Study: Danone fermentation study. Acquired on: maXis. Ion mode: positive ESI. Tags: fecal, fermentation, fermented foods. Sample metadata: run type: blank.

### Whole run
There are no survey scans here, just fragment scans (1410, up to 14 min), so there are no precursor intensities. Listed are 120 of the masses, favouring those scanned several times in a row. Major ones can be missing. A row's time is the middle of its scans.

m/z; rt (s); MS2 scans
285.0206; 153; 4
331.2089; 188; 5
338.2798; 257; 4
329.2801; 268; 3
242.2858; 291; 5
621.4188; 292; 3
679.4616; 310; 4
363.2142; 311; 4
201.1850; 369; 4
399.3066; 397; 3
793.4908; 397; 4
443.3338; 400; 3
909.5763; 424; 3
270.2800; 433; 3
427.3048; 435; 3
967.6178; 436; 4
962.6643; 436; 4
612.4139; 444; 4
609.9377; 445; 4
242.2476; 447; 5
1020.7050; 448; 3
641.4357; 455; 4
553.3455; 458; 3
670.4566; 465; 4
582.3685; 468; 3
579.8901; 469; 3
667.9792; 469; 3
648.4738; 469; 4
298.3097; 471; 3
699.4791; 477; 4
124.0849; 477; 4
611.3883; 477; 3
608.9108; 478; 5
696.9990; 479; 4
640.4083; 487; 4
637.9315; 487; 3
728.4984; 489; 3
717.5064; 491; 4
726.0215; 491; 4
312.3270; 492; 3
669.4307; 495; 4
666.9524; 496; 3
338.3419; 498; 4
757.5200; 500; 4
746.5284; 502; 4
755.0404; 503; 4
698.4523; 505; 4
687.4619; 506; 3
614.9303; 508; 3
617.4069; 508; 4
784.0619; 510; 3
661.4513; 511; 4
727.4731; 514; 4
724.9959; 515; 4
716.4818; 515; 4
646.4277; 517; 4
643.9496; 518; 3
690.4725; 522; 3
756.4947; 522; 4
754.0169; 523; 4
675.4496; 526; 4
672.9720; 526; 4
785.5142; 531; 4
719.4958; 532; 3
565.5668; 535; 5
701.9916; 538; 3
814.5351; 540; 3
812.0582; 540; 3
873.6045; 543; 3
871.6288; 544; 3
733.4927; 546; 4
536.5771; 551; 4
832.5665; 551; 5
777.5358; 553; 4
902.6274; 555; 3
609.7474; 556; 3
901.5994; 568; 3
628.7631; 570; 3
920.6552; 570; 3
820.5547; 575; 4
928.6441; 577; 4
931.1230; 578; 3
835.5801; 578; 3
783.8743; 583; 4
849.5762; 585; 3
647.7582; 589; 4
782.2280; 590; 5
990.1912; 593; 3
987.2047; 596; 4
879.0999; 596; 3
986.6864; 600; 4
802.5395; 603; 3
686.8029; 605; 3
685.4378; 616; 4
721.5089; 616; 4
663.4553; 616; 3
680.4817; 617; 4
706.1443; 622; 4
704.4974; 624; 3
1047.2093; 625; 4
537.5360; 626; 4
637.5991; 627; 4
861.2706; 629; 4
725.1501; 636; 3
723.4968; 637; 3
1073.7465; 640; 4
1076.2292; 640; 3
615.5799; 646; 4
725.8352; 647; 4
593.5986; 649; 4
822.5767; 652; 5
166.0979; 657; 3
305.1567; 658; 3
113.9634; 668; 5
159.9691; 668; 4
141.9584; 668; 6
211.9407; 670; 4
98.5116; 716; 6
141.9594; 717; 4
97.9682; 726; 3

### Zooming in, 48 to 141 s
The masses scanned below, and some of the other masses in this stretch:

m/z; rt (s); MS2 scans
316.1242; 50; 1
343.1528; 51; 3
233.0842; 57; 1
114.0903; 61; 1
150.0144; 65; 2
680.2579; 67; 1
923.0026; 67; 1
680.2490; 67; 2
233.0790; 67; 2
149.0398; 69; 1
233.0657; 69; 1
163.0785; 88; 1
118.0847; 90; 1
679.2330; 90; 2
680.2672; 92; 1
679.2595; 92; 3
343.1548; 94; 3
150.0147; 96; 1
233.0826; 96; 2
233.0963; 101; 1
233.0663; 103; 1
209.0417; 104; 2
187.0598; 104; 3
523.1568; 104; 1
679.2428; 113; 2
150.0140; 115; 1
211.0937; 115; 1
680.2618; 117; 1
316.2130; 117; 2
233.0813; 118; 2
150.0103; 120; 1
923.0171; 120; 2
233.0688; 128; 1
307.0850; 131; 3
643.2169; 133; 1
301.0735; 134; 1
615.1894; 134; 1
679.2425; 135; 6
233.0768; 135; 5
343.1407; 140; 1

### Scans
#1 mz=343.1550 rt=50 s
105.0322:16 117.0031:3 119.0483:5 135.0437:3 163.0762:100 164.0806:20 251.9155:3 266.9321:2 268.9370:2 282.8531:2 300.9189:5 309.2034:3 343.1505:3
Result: Ion formula probably C20H23O5+. A better scan would help confirm this.

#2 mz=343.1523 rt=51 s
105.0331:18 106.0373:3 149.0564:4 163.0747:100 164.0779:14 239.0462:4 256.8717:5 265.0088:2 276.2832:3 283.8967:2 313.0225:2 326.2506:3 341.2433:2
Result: [M+H]+ of C20H22O5; probably Di(propylene glycol) dibenzoate, CC(COCC(C)OC(=O)c1ccccc1)OC(=O)c1ccccc1 or a near isomer. A better scan would help confirm this. (p = 0.73).
Structure candidates for C20H22O5 [M+H]+, most likely first:
  Di(propylene glycol) dibenzoate, CC(COCC(C)OC(=O)c1ccccc1)OC(=O)c1ccccc1 40%
  2-(2-benzoyloxypropoxy)propyl benzoate, CC(COC(=O)c1ccccc1)OCC(C)OC(=O)c1ccccc1 9%
  3-(3-benzoyloxypropoxy)propyl benzoate, O=C(OCCCOCCCOC(=O)c1ccccc1)c1ccccc1 8%
  2-(1-benzoyloxypropan-2-yloxy)propyl benzoate, CC(COC(=O)c1ccccc1)OC(C)COC(=O)c1ccccc1 7%
  other 36%
Peak assignments:
  163.0747: C10H11O2+
  105.0331: C7H5O+

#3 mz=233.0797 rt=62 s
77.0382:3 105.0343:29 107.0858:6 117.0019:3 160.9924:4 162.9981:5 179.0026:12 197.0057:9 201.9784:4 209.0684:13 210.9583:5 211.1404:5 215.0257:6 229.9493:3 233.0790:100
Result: Ion formula probably C13H13O4+. A better scan would help confirm this.

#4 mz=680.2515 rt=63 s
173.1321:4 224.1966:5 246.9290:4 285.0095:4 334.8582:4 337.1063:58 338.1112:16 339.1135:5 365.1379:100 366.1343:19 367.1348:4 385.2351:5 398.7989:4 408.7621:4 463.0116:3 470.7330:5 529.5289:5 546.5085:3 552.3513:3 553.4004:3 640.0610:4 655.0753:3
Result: Ion formula probably C35H35N8O5S+. What was isolated is the M+1 isotope of that ion. (p = 0.54)

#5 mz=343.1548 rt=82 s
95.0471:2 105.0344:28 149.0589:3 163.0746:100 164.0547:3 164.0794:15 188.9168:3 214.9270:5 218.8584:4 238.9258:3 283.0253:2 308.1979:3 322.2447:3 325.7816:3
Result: [M+H]+ of C20H22O5, probably Di(propylene glycol) dibenzoate, CC(COCC(C)OC(=O)c1ccccc1)OC(=O)c1ccccc1. A better scan would help confirm this. (p = 0.73).
Structure candidates for C20H22O5 [M+H]+, most likely first:
  Di(propylene glycol) dibenzoate, CC(COCC(C)OC(=O)c1ccccc1)OC(=O)c1ccccc1 73%
  2-(2-benzoyloxypropoxy)propyl benzoate, CC(COC(=O)c1ccccc1)OCC(C)OC(=O)c1ccccc1 5%
  other 22%
Peak assignments:
  163.0746: C10H11O2+ from *CC(C)OC(=O)c1ccccc1

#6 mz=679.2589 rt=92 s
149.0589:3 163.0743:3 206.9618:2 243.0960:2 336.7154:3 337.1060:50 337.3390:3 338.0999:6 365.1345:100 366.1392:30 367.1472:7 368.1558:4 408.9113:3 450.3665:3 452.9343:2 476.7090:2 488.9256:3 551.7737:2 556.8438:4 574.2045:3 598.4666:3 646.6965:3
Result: Candidate ion formulas, none certain: C27H44N4O14P+, score 0.09. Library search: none.

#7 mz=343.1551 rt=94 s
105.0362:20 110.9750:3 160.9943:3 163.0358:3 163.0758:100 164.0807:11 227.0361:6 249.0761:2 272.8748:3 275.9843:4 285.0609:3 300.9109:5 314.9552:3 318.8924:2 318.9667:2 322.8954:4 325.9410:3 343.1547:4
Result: Tentatively Di(propylene glycol) dibenzoate, CC(COCC(C)OC(=O)c1ccccc1)OC(=O)c1ccccc1 (C20H22O5, [M+H]+). (p = 0.56). Likely class: Benzene and substituted derivatives. A better scan would help confirm this.
Structure candidates for C20H22O5 [M+H]+, most likely first:
  Di(propylene glycol) dibenzoate, CC(COCC(C)OC(=O)c1ccccc1)OC(=O)c1ccccc1 56%
  2-(2-benzoyloxypropoxy)propyl benzoate, CC(COC(=O)c1ccccc1)OCC(C)OC(=O)c1ccccc1 10%
  3-(3-benzoyloxypropoxy)propyl benzoate, O=C(OCCCOCCCOC(=O)c1ccccc1)c1ccccc1 9%
  2-(1-benzoyloxypropan-2-yloxy)propyl benzoate, CC(COC(=O)c1ccccc1)OC(C)COC(=O)c1ccccc1 8%
  other 17%
Peak assignments:
  343.1547: precursor
  163.0758: C10H11O2+

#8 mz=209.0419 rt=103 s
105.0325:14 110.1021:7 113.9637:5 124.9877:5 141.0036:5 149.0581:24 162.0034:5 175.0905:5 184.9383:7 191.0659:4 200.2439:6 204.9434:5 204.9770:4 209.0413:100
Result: Ion formula C8H10NaO5+; adduct and structure open. Another ion of the same compound would help confirm this.

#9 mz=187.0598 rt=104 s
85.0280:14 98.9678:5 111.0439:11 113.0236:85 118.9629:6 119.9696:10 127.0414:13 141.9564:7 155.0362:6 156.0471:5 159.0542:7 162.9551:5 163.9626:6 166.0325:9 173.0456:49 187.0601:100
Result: C8H11O5+; most likely C8H10O5 as [M+H]+. No structure assigned. A better scan would help confirm this. (p = 0.72).
Peak assignments:
  187.0601: precursor
  113.0236: C5H5O3+
  111.0439: C6H7O2+
  85.0280: C4H5O2+

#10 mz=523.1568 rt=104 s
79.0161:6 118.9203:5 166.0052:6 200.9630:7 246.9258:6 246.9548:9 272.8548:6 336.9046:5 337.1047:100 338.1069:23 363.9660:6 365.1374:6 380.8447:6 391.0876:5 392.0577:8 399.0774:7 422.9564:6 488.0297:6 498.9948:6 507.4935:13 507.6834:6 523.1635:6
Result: Ion formula probably C26H28NaO10+. (p = 0.81).
Peak assignments:
  200.9630: C4H2NaO8+
  79.0161: C3H4NaO+

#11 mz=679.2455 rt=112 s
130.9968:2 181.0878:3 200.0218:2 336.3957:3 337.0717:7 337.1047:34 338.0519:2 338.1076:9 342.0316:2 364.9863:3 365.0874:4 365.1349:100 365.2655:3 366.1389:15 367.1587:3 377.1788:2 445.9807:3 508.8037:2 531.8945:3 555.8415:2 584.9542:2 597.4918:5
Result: Ion formula probably C35H35N8O5S+. A better scan would help confirm this. (p = 0.69).
Structure candidates for C35H34N8O5S [M+H]+, most likely first:
  [C-]#[N+]C(=Cc1cc2c(s1)-c1ccc(N(C)CCOC(=O)NCc3ccc(COc4nc(N)nc5nc[nH]c45)cc3)cc1C2(C)C)C(=O)OC 19%
  COC(=O)C(C#N)=Cc1cc2c(s1)-c1ccc(N(C)CCOC(=O)NCc3ccc(COc4nc(N)nc5nc[nH]c45)cc3)cc1C2(C)C 10%
  other 71%

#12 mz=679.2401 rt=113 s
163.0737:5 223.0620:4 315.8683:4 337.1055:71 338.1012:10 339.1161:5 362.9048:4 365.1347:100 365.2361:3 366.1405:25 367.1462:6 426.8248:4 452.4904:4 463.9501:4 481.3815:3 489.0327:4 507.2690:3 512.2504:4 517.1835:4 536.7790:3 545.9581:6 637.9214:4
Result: Ion formula probably C35H35N8O5S+. A better scan would help confirm this. (p = 0.68).
Structure candidates for C35H34N8O5S [M+H]+, most likely first:
  [C-]#[N+]C(=Cc1cc2c(s1)-c1ccc(N(C)CCOC(=O)NCc3ccc(COc4nc(N)nc5nc[nH]c45)cc3)cc1C2(C)C)C(=O)OC 19%
  COC(=O)C(C#N)=Cc1cc2c(s1)-c1ccc(N(C)CCOC(=O)NCc3ccc(COc4nc(N)nc5nc[nH]c45)cc3)cc1C2(C)C 10%
  other 71%

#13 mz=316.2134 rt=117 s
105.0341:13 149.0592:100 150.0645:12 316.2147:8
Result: Ion formula probably C16H30NO5+. A better scan would help confirm this. (p = 0.65).
Peak assignments:
  316.2147: precursor
  149.0592: C9H9O2+
  105.0341: C7H5O+

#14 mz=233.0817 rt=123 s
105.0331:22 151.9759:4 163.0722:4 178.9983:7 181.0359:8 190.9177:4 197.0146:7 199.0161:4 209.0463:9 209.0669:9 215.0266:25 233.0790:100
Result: Ion formula probably C13H13O4+. A better scan would help confirm this.

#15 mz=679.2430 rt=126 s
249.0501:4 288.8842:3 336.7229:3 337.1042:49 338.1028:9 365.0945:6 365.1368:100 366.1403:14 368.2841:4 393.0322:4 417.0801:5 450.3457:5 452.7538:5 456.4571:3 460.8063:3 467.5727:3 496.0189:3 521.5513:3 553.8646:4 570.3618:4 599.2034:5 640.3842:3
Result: Ion formula probably C35H35N8O5S+. A better scan would help confirm this. (p = 0.62).
Structure candidates for C35H34N8O5S [M+H]+, most likely first:
  [C-]#[N+]C(=Cc1cc2c(s1)-c1ccc(N(C)CCOC(=O)NCc3ccc(COc4nc(N)nc5nc[nH]c45)cc3)cc1C2(C)C)C(=O)OC 17%
  COC(=O)C(C#N)=Cc1cc2c(s1)-c1ccc(N(C)CCOC(=O)NCc3ccc(COc4nc(N)nc5nc[nH]c45)cc3)cc1C2(C)C 8%
  other 75%

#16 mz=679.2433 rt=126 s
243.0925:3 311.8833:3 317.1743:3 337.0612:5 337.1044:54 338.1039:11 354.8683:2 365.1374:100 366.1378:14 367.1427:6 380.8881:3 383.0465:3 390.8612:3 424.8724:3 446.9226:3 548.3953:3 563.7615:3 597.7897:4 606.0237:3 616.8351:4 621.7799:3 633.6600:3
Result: Ion formula probably C35H35N8O5S+. A better scan would help confirm this. (p = 0.66).
Structure candidates for C35H34N8O5S [M+H]+, most likely first:
  [C-]#[N+]C(=Cc1cc2c(s1)-c1ccc(N(C)CCOC(=O)NCc3ccc(COc4nc(N)nc5nc[nH]c45)cc3)cc1C2(C)C)C(=O)OC 19%
  COC(=O)C(C#N)=Cc1cc2c(s1)-c1ccc(N(C)CCOC(=O)NCc3ccc(COc4nc(N)nc5nc[nH]c45)cc3)cc1C2(C)C 10%
  other 71%

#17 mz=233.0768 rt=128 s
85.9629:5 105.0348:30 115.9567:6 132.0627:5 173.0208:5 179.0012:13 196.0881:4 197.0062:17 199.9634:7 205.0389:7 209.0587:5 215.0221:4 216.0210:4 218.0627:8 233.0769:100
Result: Ion formula probably C11H14NaO4+. Another ion of the same compound would help confirm this.

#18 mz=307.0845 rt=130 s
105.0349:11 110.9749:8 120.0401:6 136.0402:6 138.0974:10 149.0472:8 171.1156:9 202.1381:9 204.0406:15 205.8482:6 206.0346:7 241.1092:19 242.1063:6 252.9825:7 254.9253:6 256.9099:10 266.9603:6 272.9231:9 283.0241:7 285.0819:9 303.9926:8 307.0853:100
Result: Ion formula probably C13H15N4O3S+. A better scan would help confirm this.

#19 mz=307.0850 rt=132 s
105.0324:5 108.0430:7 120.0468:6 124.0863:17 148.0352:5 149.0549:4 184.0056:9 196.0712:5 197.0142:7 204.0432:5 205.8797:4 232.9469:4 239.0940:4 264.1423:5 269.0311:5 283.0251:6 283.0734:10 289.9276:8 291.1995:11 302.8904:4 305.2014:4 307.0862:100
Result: Ion formula C13H15N4O3S+; adduct and structure open. A better scan would help confirm this.

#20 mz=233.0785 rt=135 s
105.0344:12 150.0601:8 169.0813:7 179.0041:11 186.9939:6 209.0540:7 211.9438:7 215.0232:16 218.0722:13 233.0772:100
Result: Ion formula C11H14NaO4+; adduct and structure open. Another ion of the same compound would help confirm this.

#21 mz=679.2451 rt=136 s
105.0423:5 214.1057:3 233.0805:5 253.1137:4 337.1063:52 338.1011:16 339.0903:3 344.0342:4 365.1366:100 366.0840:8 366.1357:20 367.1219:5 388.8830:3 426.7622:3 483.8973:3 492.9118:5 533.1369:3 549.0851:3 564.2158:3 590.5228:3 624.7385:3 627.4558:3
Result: No formula scored well. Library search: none.

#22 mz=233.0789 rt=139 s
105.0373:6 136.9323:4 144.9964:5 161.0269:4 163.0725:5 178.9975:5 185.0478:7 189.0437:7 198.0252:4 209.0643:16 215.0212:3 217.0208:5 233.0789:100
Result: Ion formula C11H14NaO4+; adduct and structure open. Another ion of the same compound would help confirm this.

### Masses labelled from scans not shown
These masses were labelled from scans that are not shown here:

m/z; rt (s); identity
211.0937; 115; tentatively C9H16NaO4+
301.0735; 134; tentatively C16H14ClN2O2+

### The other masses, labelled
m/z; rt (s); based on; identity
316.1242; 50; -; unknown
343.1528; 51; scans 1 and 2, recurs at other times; likely Di(propylene glycol) dibenzoate or an isomer, C20H22O5 [M+H]+, usually a lab contaminant (perhaps background, or a peak's tail)
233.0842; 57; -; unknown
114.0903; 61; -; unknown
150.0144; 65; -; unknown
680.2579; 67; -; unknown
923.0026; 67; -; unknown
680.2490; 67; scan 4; perhaps an isotope peak of C35H35N8O5S+
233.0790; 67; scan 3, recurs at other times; tentatively C13H13O4+ (perhaps background, or a peak's tail)
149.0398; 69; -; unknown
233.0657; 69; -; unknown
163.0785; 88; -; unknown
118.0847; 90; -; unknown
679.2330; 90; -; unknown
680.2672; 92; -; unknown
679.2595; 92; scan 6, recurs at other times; unknown (perhaps background, or a peak's tail)
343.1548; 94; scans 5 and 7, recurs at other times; likely Di(propylene glycol) dibenzoate, C20H22O5 [M+H]+, usually a lab contaminant (perhaps background, or a peak's tail)
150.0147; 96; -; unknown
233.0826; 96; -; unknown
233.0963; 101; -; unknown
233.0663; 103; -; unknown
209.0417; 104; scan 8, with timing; probably [M+Na]+ of the molecule that gives 187.0598 (C8H10O5)
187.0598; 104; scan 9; probably C8H10O5 [M+H]+
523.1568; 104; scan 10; tentatively C26H28NaO10+
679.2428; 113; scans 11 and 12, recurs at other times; tentatively C35H35N8O5S+ (perhaps background, or a peak's tail)
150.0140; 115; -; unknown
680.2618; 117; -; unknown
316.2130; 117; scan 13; tentatively C16H30NO5+
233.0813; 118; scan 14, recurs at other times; tentatively C13H13O4+ (perhaps background, or a peak's tail)
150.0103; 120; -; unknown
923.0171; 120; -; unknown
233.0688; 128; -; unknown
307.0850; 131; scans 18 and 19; tentatively C13H15N4O3S+
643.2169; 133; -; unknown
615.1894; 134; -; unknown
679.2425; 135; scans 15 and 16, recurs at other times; tentatively C35H35N8O5S+ (perhaps background, or a peak's tail)
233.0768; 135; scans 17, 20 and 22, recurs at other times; tentatively C11H14NaO4+ (perhaps background, or a peak's tail)
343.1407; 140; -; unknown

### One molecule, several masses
- At 104 s, 2 masses probably come from one molecule, C8H10O5: 187.0598 [M+H]+ and 209.0417 [M+Na]+.